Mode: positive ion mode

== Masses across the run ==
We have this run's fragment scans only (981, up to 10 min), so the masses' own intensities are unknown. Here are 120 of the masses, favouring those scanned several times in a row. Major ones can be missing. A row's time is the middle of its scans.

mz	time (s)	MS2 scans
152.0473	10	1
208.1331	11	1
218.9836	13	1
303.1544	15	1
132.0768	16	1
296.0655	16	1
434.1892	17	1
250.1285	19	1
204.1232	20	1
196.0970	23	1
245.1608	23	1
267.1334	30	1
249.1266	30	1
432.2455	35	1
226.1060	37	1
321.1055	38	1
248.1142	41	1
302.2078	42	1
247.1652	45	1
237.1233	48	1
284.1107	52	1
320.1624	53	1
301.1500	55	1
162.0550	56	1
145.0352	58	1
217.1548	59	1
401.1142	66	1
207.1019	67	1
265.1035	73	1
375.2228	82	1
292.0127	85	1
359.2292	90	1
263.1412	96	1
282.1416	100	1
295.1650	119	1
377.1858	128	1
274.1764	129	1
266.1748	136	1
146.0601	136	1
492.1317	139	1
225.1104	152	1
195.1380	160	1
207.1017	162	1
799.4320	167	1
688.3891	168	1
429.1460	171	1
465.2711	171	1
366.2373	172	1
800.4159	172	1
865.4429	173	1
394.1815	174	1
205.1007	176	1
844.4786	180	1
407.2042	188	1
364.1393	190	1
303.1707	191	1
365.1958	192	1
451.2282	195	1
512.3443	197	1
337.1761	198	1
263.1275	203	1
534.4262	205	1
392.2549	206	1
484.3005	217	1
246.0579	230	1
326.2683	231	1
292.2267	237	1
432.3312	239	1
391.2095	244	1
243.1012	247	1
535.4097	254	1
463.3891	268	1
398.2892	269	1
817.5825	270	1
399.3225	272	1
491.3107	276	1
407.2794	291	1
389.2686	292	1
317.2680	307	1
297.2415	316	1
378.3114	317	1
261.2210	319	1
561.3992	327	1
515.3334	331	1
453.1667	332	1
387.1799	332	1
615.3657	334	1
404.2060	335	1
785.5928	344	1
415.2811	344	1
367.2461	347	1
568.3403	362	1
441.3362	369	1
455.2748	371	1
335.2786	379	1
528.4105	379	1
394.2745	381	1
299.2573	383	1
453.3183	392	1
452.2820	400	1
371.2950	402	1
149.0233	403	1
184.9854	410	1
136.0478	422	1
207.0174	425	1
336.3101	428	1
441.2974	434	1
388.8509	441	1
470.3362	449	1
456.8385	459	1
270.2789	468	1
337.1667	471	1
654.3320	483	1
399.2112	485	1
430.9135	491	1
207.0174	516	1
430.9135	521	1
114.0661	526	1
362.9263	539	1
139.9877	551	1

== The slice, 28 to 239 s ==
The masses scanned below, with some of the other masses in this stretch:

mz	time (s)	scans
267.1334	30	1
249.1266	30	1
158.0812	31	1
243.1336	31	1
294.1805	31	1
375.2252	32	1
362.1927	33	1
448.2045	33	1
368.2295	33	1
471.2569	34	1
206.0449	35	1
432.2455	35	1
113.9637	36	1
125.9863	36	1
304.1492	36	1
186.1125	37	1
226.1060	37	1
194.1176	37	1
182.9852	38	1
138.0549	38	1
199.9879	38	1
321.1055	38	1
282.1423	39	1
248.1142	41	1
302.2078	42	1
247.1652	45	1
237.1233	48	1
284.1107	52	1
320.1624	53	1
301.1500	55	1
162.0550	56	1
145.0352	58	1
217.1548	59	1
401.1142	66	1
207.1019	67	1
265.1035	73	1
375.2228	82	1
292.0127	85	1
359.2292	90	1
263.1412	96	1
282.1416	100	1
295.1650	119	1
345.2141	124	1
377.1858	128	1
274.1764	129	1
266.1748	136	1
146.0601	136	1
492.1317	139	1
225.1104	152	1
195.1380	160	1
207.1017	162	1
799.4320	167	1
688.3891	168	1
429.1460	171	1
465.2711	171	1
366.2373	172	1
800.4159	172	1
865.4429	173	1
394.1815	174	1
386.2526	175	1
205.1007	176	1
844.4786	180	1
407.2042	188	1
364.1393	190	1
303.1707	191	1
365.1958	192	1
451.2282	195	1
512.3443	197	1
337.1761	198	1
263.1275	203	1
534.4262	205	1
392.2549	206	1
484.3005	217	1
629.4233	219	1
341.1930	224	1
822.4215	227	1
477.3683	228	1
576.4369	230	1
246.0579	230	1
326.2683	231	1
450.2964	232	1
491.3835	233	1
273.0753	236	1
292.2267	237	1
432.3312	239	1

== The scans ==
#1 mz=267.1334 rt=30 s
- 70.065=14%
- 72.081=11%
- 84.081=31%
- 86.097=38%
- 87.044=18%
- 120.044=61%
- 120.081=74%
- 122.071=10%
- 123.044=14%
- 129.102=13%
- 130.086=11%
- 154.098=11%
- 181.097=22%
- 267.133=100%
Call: Ion C13H19N2O4+, likely [M+H]+ of C13H18N2O4; structure open.
Peaks:
- 70.065: C4H8N+
- 72.081: C4H10N+
- 84.081: C5H10N+
- 86.097: C5H12N+
- 87.044: C4H7O2+
- 120.044: C7H6NO+
- 120.081: C8H10N+
- 123.044: C7H7O2+
- 129.102: C6H13N2O+
- 130.086: C6H12NO2+
- 181.097: C9H13N2O2+ (loss of C4H6O2)
- 267.133: precursor
Possible structures for C13H18N2O4 [M+H]+ (probability):
- 2-(4-aminobutanoylamino)-3-(4-hydroxyphenyl)propanoic acid, NCCCC(=O)NC(Cc1ccc(O)cc1)C(=O)O 35%
- CC(CC(N)=O)NC(Cc1ccc(O)cc1)C(=O)O 4%
- other 61%

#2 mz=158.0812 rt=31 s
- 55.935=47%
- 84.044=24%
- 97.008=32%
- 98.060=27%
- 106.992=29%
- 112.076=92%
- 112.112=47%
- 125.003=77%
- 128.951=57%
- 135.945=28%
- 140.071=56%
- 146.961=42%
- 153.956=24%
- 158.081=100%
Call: Ion C7H12NO3+, likely [M+H]+ of C7H11NO3; structure open. Some main peaks are unassigned, so the spectrum may be mixed.

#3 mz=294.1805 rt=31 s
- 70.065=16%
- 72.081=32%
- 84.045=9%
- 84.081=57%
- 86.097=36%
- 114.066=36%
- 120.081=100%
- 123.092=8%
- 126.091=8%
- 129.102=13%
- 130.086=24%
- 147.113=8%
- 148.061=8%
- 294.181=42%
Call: Ion C15H24N3O3+, likely [M+H]+ of C15H23N3O3; structure open. Class: Carboxylic acids and derivatives.
Peaks:
- 70.065: C4H8N+
- 72.081: C4H10N+
- 84.045: C4H6NO+
- 84.081: C5H10N+
- 86.097: C5H12N+
- 114.066: C4H8N3O+
- 120.081: C8H10N+
- 123.092: C7H11N2+
- 126.091: C7H12NO+
- 129.102: C6H13N2O+
- 130.086: C6H12NO2+
- 147.113: C6H15N2O2+
- 294.181: precursor
Possible structures for C15H23N3O3 [M+H]+ (probability):
- phenylalanyllysine, NCCCCC(NC(=O)C(N)Cc1ccccc1)C(=O)O 14%
- Lysylphenylalanine, NCCCCC(N)C(=O)NC(Cc1ccccc1)C(=O)O 4%
- other 82%

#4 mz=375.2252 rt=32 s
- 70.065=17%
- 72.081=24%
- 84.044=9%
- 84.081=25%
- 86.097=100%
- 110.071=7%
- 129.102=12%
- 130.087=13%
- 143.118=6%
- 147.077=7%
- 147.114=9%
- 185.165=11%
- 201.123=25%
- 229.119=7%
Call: Ion C16H31N4O6+, likely [M+H]+ of C16H30N4O6; structure open.
Peaks:
- 70.065: C4H8N+
- 72.081: C4H10N+
- 84.044: C4H6NO+
- 84.081: C5H10N+
- 86.097: C5H12N+
- 110.071: C5H8N3+
- 129.102: C6H13N2O+
- 130.087: C6H12NO2+
- 143.118: C7H15N2O+
- 147.077: C5H11N2O3+
- 147.114: C6H15N2O2+
- 185.165: C10H21N2O+
- 201.123: C9H17N2O3+
- 229.119: C10H17N2O4+

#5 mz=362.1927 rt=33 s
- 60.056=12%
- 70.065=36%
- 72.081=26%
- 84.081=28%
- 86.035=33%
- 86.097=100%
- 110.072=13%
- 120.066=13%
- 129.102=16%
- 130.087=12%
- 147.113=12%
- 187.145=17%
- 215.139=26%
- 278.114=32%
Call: Ion C15H28N3O7+, likely [M+H]+ of C15H27N3O7; structure open. A better scan would help confirm this.
Peaks:
- 70.065: C4H8N+
- 72.081: C4H10N+
- 84.081: C5H10N+
- 86.097: C5H12N+
- 110.072: C5H8N3+
- 120.066: C4H10NO3+
- 129.102: C6H13N2O+
- 130.087: C6H12NO2+
- 147.113: C6H15N2O2+
- 187.145: C9H19N2O2+
- 215.139: C10H19N2O3+
- 278.114: C13H16N3O4+
Possible structures for C15H27N3O7 [M+H]+ (probability):
- Ile-Glu-Thr, CCC(C)C(N)C(=O)NC(CCC(=O)O)C(=O)NC(C(=O)O)C(C)O 34%
- Leu-Glu-Thr, CC(C)CC(N)C(=O)NC(CCC(=O)O)C(=O)NC(C(=O)O)C(C)O 5%
- other 61%

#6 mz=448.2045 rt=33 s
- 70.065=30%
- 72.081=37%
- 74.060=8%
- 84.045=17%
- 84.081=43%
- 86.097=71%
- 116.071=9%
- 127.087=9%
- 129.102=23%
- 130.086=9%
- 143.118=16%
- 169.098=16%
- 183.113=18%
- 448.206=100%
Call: Tentative composition C17H30N5O9+. Another ion of the same compound would help confirm this.
Peaks:
- 70.065: C4H8N+
- 72.081: C4H10N+
- 74.060: C3H8NO+
- 84.045: C4H6NO+
- 84.081: C5H10N+
- 86.097: C5H12N+
- 116.071: C5H10NO2+
- 127.087: C6H11N2O+
- 129.102: C6H13N2O+
- 130.086: C6H12NO2+
- 143.118: C7H15N2O+
- 169.098: C8H13N2O2+
- 183.113: C9H15N2O2+
- 448.206: precursor

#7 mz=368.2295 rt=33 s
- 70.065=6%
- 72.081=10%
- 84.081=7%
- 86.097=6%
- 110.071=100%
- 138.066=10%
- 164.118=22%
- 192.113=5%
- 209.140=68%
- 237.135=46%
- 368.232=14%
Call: Ion C17H30N5O4+, likely [M+H]+ of C17H29N5O4; structure open.
Peaks:
- 70.065: C4H8N+
- 72.081: C4H10N+
- 84.081: C5H10N+
- 86.097: C5H12N+
- 110.071: C5H8N3+
- 138.066: C6H8N3O+
- 164.118: C9H14N3+
- 192.113: C10H14N3O+
- 209.140: C10H17N4O+
- 237.135: C11H17N4O2+
- 368.232: precursor
Possible structures for C17H29N5O4 [M+H]+ (probability):
- CCC(C)C(NC(=O)C(NC(=O)C(N)Cc1cnc[nH]1)C(C)C)C(=O)O 17%
- CC(C)CC(NC(=O)C(NC(=O)C(N)Cc1cnc[nH]1)C(C)C)C(=O)O 6%
- other 77%

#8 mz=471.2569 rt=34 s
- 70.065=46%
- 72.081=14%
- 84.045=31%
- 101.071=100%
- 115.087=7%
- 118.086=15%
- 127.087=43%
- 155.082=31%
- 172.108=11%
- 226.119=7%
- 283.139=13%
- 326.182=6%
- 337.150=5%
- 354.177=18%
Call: Ion C20H35N6O7+, likely [M+H]+ of C20H34N6O7; structure open. Class: Polypeptides.
Peaks:
- 70.065: C4H8N+
- 72.081: C4H10N+
- 84.045: C4H6NO+
- 101.071: C4H9N2O+
- 115.087: C5H11N2O+
- 118.086: C5H12NO2+
- 127.087: C6H11N2O+
- 155.082: C7H11N2O2+
- 172.108: C7H14N3O2+
- 226.119: C10H16N3O3+
- 283.139: C12H19N4O4+
- 326.182: C14H24N5O4+
- 337.150: C15H21N4O5+
- 354.177: C15H24N5O5+
Possible structures for C20H34N6O7 [M+H]+ (probability):
- CC(NC(=O)C(CCC(N)=O)NC(=O)C1CCCN1C(=O)CN)C(=O)NC(C(=O)O)C(C)C (in silico) 12%
- other 88%

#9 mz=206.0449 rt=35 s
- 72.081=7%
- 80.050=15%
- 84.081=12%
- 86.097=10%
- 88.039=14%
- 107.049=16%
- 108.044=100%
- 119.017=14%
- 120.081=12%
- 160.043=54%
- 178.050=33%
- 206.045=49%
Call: The ion is C10H8NO4+. A better scan would help confirm this.
Peaks:
- 107.049: C7H7O+ (loss of C3HNO3)
- 108.044: C6H6NO+ (loss of C4H2O3)
- 178.050: C9H8NO3+ (loss of CO)
- 206.045: precursor

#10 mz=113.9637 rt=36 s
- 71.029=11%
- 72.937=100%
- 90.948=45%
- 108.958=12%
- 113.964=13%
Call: Reads as iron adduct ion (FeC2H4NO+).

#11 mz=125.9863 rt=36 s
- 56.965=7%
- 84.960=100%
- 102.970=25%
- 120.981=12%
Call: Reads as calcium adduct ion (CaC3H4NO2+).

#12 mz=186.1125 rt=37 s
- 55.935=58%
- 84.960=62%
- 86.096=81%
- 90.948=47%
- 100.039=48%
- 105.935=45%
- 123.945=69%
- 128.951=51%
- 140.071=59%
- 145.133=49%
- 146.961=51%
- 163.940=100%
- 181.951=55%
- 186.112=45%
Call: Tentative composition C9H16NO3+. A better scan would help confirm this. Some main peaks are unassigned, so the spectrum may be mixed.

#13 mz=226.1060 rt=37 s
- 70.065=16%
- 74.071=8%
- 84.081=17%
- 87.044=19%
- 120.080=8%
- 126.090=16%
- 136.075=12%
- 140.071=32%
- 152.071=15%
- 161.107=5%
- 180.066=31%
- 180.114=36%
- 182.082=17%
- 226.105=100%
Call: Low-mass fragments fit 161.107 C10H13N2+, 140.071 C7H10NO2+, 120.080 C8H10N+, 87.044 C4H7O2+, 84.081 C5H10N+, 74.071 C2H8N3+, 70.065 C4H8N+. Commonly read as 120.080 (phenylalanine immonium), 84.081 (lysine or pipecolate immonium), 70.065 (proline immonium), though other structures fit.

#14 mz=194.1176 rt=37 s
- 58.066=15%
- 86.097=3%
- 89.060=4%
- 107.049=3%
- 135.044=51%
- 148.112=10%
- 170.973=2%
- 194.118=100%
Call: Tentatively (4-carboxyphenyl)methyl-trimethylazanium, C[N+](C)(C)Cc1ccc(C(=O)O)cc1 (C11H16NO2, [M]+).
Peaks:
- 58.066: C3H8N+
- 86.097: C5H12N+
- 107.049: C7H7O+ (loss of C4H9NO)
- 135.044: C8H7O2+ (loss of C3H9N)
- 148.112: C10H14N+ (loss of CH2O2)
- 194.118: precursor
Possible structures for C11H16NO2 [M]+ (probability):
- (4-carboxyphenyl)methyl-trimethylazanium, C[N+](C)(C)Cc1ccc(C(=O)O)cc1 55%
- (3-carboxyphenyl)methyl-trimethylazanium, C[N+](C)(C)Cc1cccc(C(=O)O)c1 6%
- other 39%

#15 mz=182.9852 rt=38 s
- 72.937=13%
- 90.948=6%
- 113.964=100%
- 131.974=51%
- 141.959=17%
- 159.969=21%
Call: Likely inorganic or metal-containing ion.

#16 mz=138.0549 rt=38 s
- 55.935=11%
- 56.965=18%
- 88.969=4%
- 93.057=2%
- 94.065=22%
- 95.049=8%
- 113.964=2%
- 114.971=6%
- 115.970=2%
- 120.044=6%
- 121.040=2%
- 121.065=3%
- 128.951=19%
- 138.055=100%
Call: The ion is C7H8NO2+.

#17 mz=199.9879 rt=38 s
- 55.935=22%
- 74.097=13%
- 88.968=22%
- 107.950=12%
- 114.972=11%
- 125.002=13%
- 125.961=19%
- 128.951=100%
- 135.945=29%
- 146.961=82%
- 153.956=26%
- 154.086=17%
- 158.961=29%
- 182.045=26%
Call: Likely inorganic or metal-containing ion.

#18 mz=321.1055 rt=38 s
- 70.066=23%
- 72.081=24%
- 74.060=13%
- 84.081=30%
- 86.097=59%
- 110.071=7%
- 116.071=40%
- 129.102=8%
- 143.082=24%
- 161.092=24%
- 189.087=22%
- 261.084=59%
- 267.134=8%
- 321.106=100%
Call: Tentative composition C13H18N2NaO6+. Another ion of the same compound would help confirm this.
Peaks:
- 70.066: C4H8N+
- 72.081: C4H10N+
- 74.060: C3H8NO+
- 84.081: C5H10N+
- 86.097: C5H12N+
- 116.071: C5H10NO2+
- 129.102: C6H13N2O+
- 143.082: C6H11N2O2+
- 161.092: C6H13N2O3+
- 189.087: C7H13N2O4+
- 261.084: C11H14N2NaO4+ (loss of C2H4O2)
- 321.106: precursor

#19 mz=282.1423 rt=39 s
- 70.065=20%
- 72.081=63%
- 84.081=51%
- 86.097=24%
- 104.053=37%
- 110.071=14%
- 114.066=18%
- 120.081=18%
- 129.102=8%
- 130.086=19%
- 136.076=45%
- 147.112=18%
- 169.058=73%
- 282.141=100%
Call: Ion C11H21N3NaO4+, likely [M+Na]+ of C11H21N3O4; structure open. Another ion of the same compound would help confirm this.
Peaks:
- 70.065: C4H8N+
- 72.081: C4H10N+
- 84.081: C5H10N+
- 86.097: C5H12N+
- 110.071: C5H8N3+
- 114.066: C4H8N3O+
- 120.081: C8H10N+
- 129.102: C6H13N2O+
- 130.086: C6H12NO2+
- 136.076: C8H10NO+
- 147.112: C6H15N2O2+
- 169.058: C5H10N2NaO3+
- 282.141: precursor

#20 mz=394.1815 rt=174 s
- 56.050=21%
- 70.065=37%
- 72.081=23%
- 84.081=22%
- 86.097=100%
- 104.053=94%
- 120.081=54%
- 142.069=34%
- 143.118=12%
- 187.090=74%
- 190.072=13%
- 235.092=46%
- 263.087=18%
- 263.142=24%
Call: Tentative composition C16H32N3O4S2+.
Peaks:
- 56.050: C3H6N+
- 70.065: C4H8N+
- 72.081: C4H10N+
- 84.081: C5H10N+
- 86.097: C5H12N+
- 104.053: C4H10NS+
- 120.081: C8H10N+
- 142.069: C7H12NS+
- 143.118: C7H15N2O+
- 187.090: C8H15N2OS+
- 190.072: C8H16NS2+
- 263.142: C11H23N2O3S+
Possible structures for C16H31N3O4S2 [M+H]+ (probability):
- Met-Met-Leu, CSCCC(N)C(=O)NC(CCSC)C(=O)NC(CC(C)C)C(=O)O 32%
- Met-Met-Ile, CCC(C)C(NC(=O)C(CCSC)NC(=O)C(N)CCSC)C(=O)O 9%
- other 59%

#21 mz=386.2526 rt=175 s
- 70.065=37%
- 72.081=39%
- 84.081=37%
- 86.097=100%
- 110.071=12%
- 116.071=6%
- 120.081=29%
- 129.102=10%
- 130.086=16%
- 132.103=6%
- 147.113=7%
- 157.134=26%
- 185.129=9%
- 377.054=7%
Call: Low-mass fragments fit 157.134 C8H17N2O+, 147.113 C6H15N2O2+, 132.103 C6H14NO2+, 130.086 C6H12NO2+, 129.102 C6H13N2O+, 120.081 C8H10N+, 116.071 C5H10NO2+, 110.071 C5H8N3+, 86.097 C5H12N+, 84.081 C5H10N+, 72.081 C4H10N+, 70.065 C4H8N+. Commonly read as 120.081 (phenylalanine immonium), 86.097 (leucine or isoleucine immonium), 84.081 (lysine or pipecolate immonium), though other structures fit.

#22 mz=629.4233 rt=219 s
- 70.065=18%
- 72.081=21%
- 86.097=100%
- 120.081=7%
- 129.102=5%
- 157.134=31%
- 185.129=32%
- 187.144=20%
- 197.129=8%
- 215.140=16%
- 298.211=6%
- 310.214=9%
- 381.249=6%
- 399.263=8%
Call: Ion C30H57N6O8+, likely [M+H]+ of C30H56N6O8; structure open.
Peaks:
- 70.065: C4H8N+
- 72.081: C4H10N+
- 86.097: C5H12N+
- 120.081: C8H10N+
- 129.102: C6H13N2O+
- 157.134: C8H17N2O+
- 185.129: C9H17N2O2+
- 187.144: C9H19N2O2+
- 197.129: C10H17N2O2+
- 215.140: C10H19N2O3+
- 310.214: C16H28N3O3+

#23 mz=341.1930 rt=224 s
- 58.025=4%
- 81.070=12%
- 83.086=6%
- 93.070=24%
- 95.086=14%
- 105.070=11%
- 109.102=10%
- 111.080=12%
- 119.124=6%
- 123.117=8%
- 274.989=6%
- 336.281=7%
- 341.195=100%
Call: Tentatively Salirasib, CC(C)=CCCC(C)=CCCC(C)=CCSc1ccccc1C(=O)O (C22H30O2S, [M+H-H2O]+).
Peaks:
- 81.070: C6H9+
- 83.086: C6H11+
- 93.070: C7H9+
- 95.086: C7H11+
- 105.070: C8H9+
- 109.102: C8H13+
- 111.080: C7H11O+
- 123.117: C9H15+
- 341.195: precursor
Possible structures for C22H30O2S [M+H-H2O]+ (probability):
- Salirasib, CC(C)=CCCC(C)=CCCC(C)=CCSc1ccccc1C(=O)O 67%
- other 33%

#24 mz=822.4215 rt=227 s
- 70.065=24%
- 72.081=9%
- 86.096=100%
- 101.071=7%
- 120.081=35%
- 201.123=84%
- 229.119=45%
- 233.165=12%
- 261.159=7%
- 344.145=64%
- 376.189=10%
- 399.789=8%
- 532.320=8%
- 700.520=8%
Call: Ion C38H60N7O13+, likely [M+H]+ of C38H59N7O13; structure open. Class: Polypeptides.
Peaks:
- 70.065: C4H8N+
- 72.081: C4H10N+
- 86.096: C5H12N+
- 101.071: C4H9N2O+
- 120.081: C8H10N+
- 201.123: C9H17N2O3+
- 229.119: C10H17N2O4+
- 233.165: C14H21N2O+

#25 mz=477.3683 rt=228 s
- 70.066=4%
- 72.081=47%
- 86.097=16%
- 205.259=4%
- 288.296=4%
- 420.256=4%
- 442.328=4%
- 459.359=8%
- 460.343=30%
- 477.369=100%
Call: Ion C28H49N2O4+, likely [M+H]+ of C28H48N2O4; structure open.
Peaks:
- 70.066: C4H8N+
- 72.081: C4H10N+
- 86.097: C5H12N+
- 459.359: C28H47N2O3+ (loss of H2O)
- 460.343: C28H46NO4+ (loss of NH3)
- 477.369: precursor
Possible structures for C28H48N2O4 [M+H]+ (probability):
- CC(CCC(=O)NCCCCN)C1CCC2C3C(=O)C(O)C4CC(O)CCC4(C)C3CCC12C (in silico) 15%
- CC(CCC(=O)NCCCCN)C1CCC2C3C(O)CC4CC(=O)CCC4(C)C3CC(O)C12C (in silico) 5%
- other 80%

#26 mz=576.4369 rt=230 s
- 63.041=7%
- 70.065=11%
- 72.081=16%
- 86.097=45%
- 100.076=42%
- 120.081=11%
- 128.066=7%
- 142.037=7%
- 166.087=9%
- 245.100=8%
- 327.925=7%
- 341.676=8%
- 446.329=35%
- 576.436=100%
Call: Formula candidates: C33H58N3O5+, score 0.34. Low-mass fragments fit 120.081 C8H10N+, 100.076 C5H10NO+, 86.097 C5H12N+, 72.081 C4H10N+, 70.065 C4H8N+. Commonly read as 120.081 (phenylalanine immonium), 86.097 (leucine or isoleucine immonium), 70.065 (proline immonium), though other structures fit.

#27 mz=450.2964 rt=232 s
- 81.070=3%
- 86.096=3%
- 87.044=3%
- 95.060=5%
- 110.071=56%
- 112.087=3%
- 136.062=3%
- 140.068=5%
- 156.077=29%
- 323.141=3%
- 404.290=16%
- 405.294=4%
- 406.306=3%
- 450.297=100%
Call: Ion C24H40N3O5+, likely [M+H]+ of C24H39N3O5; structure open. Class: Carboxylic acids and derivatives.
Peaks:
- 81.070: C6H9+
- 86.096: C5H12N+
- 87.044: C4H7O2+
- 95.060: C5H7N2+
- 110.071: C5H8N3+
- 112.087: C5H10N3+
- 156.077: C6H10N3O2+
- 404.290: C23H38N3O3+ (loss of CH2O2)
- 406.306: C23H40N3O3+ (loss of CO2)
- 450.297: precursor

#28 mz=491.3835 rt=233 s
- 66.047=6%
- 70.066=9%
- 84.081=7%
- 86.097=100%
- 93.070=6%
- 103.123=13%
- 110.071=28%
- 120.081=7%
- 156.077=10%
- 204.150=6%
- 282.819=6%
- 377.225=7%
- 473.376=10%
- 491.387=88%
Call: Ion C29H51N2O4+, likely [M+H]+ of C29H50N2O4; structure open. Class: Steroids and steroid derivatives.
Peaks:
- 70.066: C4H8N+
- 84.081: C5H10N+
- 86.097: C5H12N+
- 93.070: C7H9+
- 103.123: C5H15N2+
- 120.081: C8H10N+
- 473.376: C29H49N2O3+ (loss of H2O)
- 491.387: precursor
Possible structures for C29H50N2O4 [M+H]+ (probability):
- CC(CCC(=O)NCCCCCN)C1CCC2C3C(O)CC4CC(O)CCC4(C)C3CC(=O)C12C (in silico) 11%
- CC(CCC(=O)NCCCCCN)C1CCC2C3C(=O)C(O)C4CC(O)CCC4(C)C3CCC12C (in silico) 4%
- other 85%

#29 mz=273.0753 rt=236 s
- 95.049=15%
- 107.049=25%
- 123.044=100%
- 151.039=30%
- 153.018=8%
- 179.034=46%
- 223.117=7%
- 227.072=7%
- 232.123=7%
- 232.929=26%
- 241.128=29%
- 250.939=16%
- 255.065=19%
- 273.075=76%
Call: Ion C15H13O5+, likely [M+H]+ of C15H12O5; structure open. Class: Isoflavonoids.
Peaks:
- 95.049: C6H7O+
- 107.049: C7H7O+
- 123.044: C7H7O2+
- 151.039: C8H7O3+
- 153.018: C7H5O4+
- 179.034: C9H7O4+ (loss of C6H6O)
- 255.065: C15H11O4+ (loss of H2O)
- 273.075: precursor
Possible structures for C15H12O5 [M+H]+ (probability):
- BIDD:ER0071, O=C1c2c(O)cc(O)cc2OCC1c1ccc(O)cc1 52%
- 6-Hydroxydihydrodaidzein, O=C1c2cc(O)c(O)cc2OCC1c1ccc(O)cc1 18%
- 8-Hydroxydihydrodaidzein, O=C1c2ccc(O)c(O)c2OCC1c1ccc(O)cc1 5%
- 7,8-dihydroxy-3-(4-hydroxyphenyl)-3,4-dihydrochromen-2-one, O=C1Oc2c(ccc(O)c2O)CC1c1ccc(O)cc1 4%
- other 21%

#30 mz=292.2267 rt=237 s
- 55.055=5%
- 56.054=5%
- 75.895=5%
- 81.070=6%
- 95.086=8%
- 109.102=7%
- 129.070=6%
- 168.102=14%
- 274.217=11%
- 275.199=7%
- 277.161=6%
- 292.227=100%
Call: The ion is C18H30NO2+.
Peaks:
- 55.055: C4H7+
- 81.070: C6H9+
- 95.086: C7H11+
- 109.102: C8H13+
- 129.070: C10H9+
- 168.102: C9H14NO2+
- 274.217: C18H28NO+ (loss of H2O)
- 292.227: precursor

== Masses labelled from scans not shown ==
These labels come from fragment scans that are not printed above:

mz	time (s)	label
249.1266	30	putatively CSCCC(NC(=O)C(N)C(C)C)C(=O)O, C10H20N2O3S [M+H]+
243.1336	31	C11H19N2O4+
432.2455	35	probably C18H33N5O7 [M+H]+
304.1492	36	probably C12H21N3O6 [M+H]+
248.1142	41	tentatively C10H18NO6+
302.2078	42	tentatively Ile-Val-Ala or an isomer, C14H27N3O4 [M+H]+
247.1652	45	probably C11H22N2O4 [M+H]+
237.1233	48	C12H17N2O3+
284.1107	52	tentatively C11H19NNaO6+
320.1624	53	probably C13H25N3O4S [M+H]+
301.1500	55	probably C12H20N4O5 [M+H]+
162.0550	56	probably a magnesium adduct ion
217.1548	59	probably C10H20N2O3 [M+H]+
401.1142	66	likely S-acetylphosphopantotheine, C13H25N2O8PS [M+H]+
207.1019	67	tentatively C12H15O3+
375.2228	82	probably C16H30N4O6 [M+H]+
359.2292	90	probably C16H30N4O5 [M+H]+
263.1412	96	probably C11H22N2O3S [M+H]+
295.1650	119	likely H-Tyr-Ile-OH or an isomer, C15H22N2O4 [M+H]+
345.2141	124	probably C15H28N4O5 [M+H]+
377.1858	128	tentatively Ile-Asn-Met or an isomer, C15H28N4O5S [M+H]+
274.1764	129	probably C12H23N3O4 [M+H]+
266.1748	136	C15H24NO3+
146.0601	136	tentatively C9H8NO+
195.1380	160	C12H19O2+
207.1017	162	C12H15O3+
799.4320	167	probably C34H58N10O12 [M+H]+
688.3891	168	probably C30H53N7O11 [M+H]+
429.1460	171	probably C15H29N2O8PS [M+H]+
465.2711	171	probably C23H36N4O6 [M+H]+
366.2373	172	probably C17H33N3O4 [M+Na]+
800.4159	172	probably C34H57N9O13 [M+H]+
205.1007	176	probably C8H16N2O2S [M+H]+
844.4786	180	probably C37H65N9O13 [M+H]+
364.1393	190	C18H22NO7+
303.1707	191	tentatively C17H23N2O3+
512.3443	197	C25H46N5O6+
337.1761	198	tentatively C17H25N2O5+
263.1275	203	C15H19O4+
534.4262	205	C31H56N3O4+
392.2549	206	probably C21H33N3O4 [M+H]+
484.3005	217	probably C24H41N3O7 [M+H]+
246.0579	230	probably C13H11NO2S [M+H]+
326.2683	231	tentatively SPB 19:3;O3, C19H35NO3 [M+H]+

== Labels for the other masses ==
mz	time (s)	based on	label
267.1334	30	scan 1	probably C13H18N2O4 [M+H]+
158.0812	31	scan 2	probably C7H11NO3 [M+H]+ (the spectrum may be mixed)
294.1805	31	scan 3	probably C15H23N3O3 [M+H]+
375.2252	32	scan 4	probably C16H30N4O6 [M+H]+
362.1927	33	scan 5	probably C15H27N3O7 [M+H]+
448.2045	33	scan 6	tentatively C17H30N5O9+
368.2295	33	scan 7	probably C17H29N5O4 [M+H]+
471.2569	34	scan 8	probably C20H34N6O7 [M+H]+
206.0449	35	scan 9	probably C10H8NO4+
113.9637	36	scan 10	probably an iron adduct ion
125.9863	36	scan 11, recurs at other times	probably a calcium adduct ion (perhaps background, or a peak's tail)
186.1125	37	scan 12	tentatively C9H16NO3+ (the spectrum may be mixed)
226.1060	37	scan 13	not assigned
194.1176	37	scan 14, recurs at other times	tentatively (4-carboxyphenyl)methyl-trimethylazanium, C11H16NO2 [M]+, usually a lab contaminant (perhaps background, or a peak's tail)
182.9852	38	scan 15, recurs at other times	probably an inorganic or metal-containing ion (perhaps background, or a peak's tail)
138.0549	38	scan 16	probably C7H8NO2+
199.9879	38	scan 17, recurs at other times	probably an inorganic or metal-containing ion (perhaps background, or a peak's tail)
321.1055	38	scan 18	tentatively C13H18N2NaO6+
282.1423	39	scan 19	probably C11H21N3O4 [M+Na]+
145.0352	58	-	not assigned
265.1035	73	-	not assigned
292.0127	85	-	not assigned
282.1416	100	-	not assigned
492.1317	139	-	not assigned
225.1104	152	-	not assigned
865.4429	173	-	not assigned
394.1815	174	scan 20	tentatively C16H32N3O4S2+
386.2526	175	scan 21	not assigned
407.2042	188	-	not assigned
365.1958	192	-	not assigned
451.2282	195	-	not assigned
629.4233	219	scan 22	probably C30H56N6O8 [M+H]+
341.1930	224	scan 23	tentatively Salirasib, C22H30O2S [M+H-H2O]+
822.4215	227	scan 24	probably C38H59N7O13 [M+H]+
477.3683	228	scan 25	probably C28H48N2O4 [M+H]+
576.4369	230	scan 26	not assigned
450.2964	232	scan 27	probably C24H39N3O5 [M+H]+
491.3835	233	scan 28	probably C29H50N2O4 [M+H]+
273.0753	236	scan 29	probably C15H12O5 [M+H]+
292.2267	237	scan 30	C18H30NO2+
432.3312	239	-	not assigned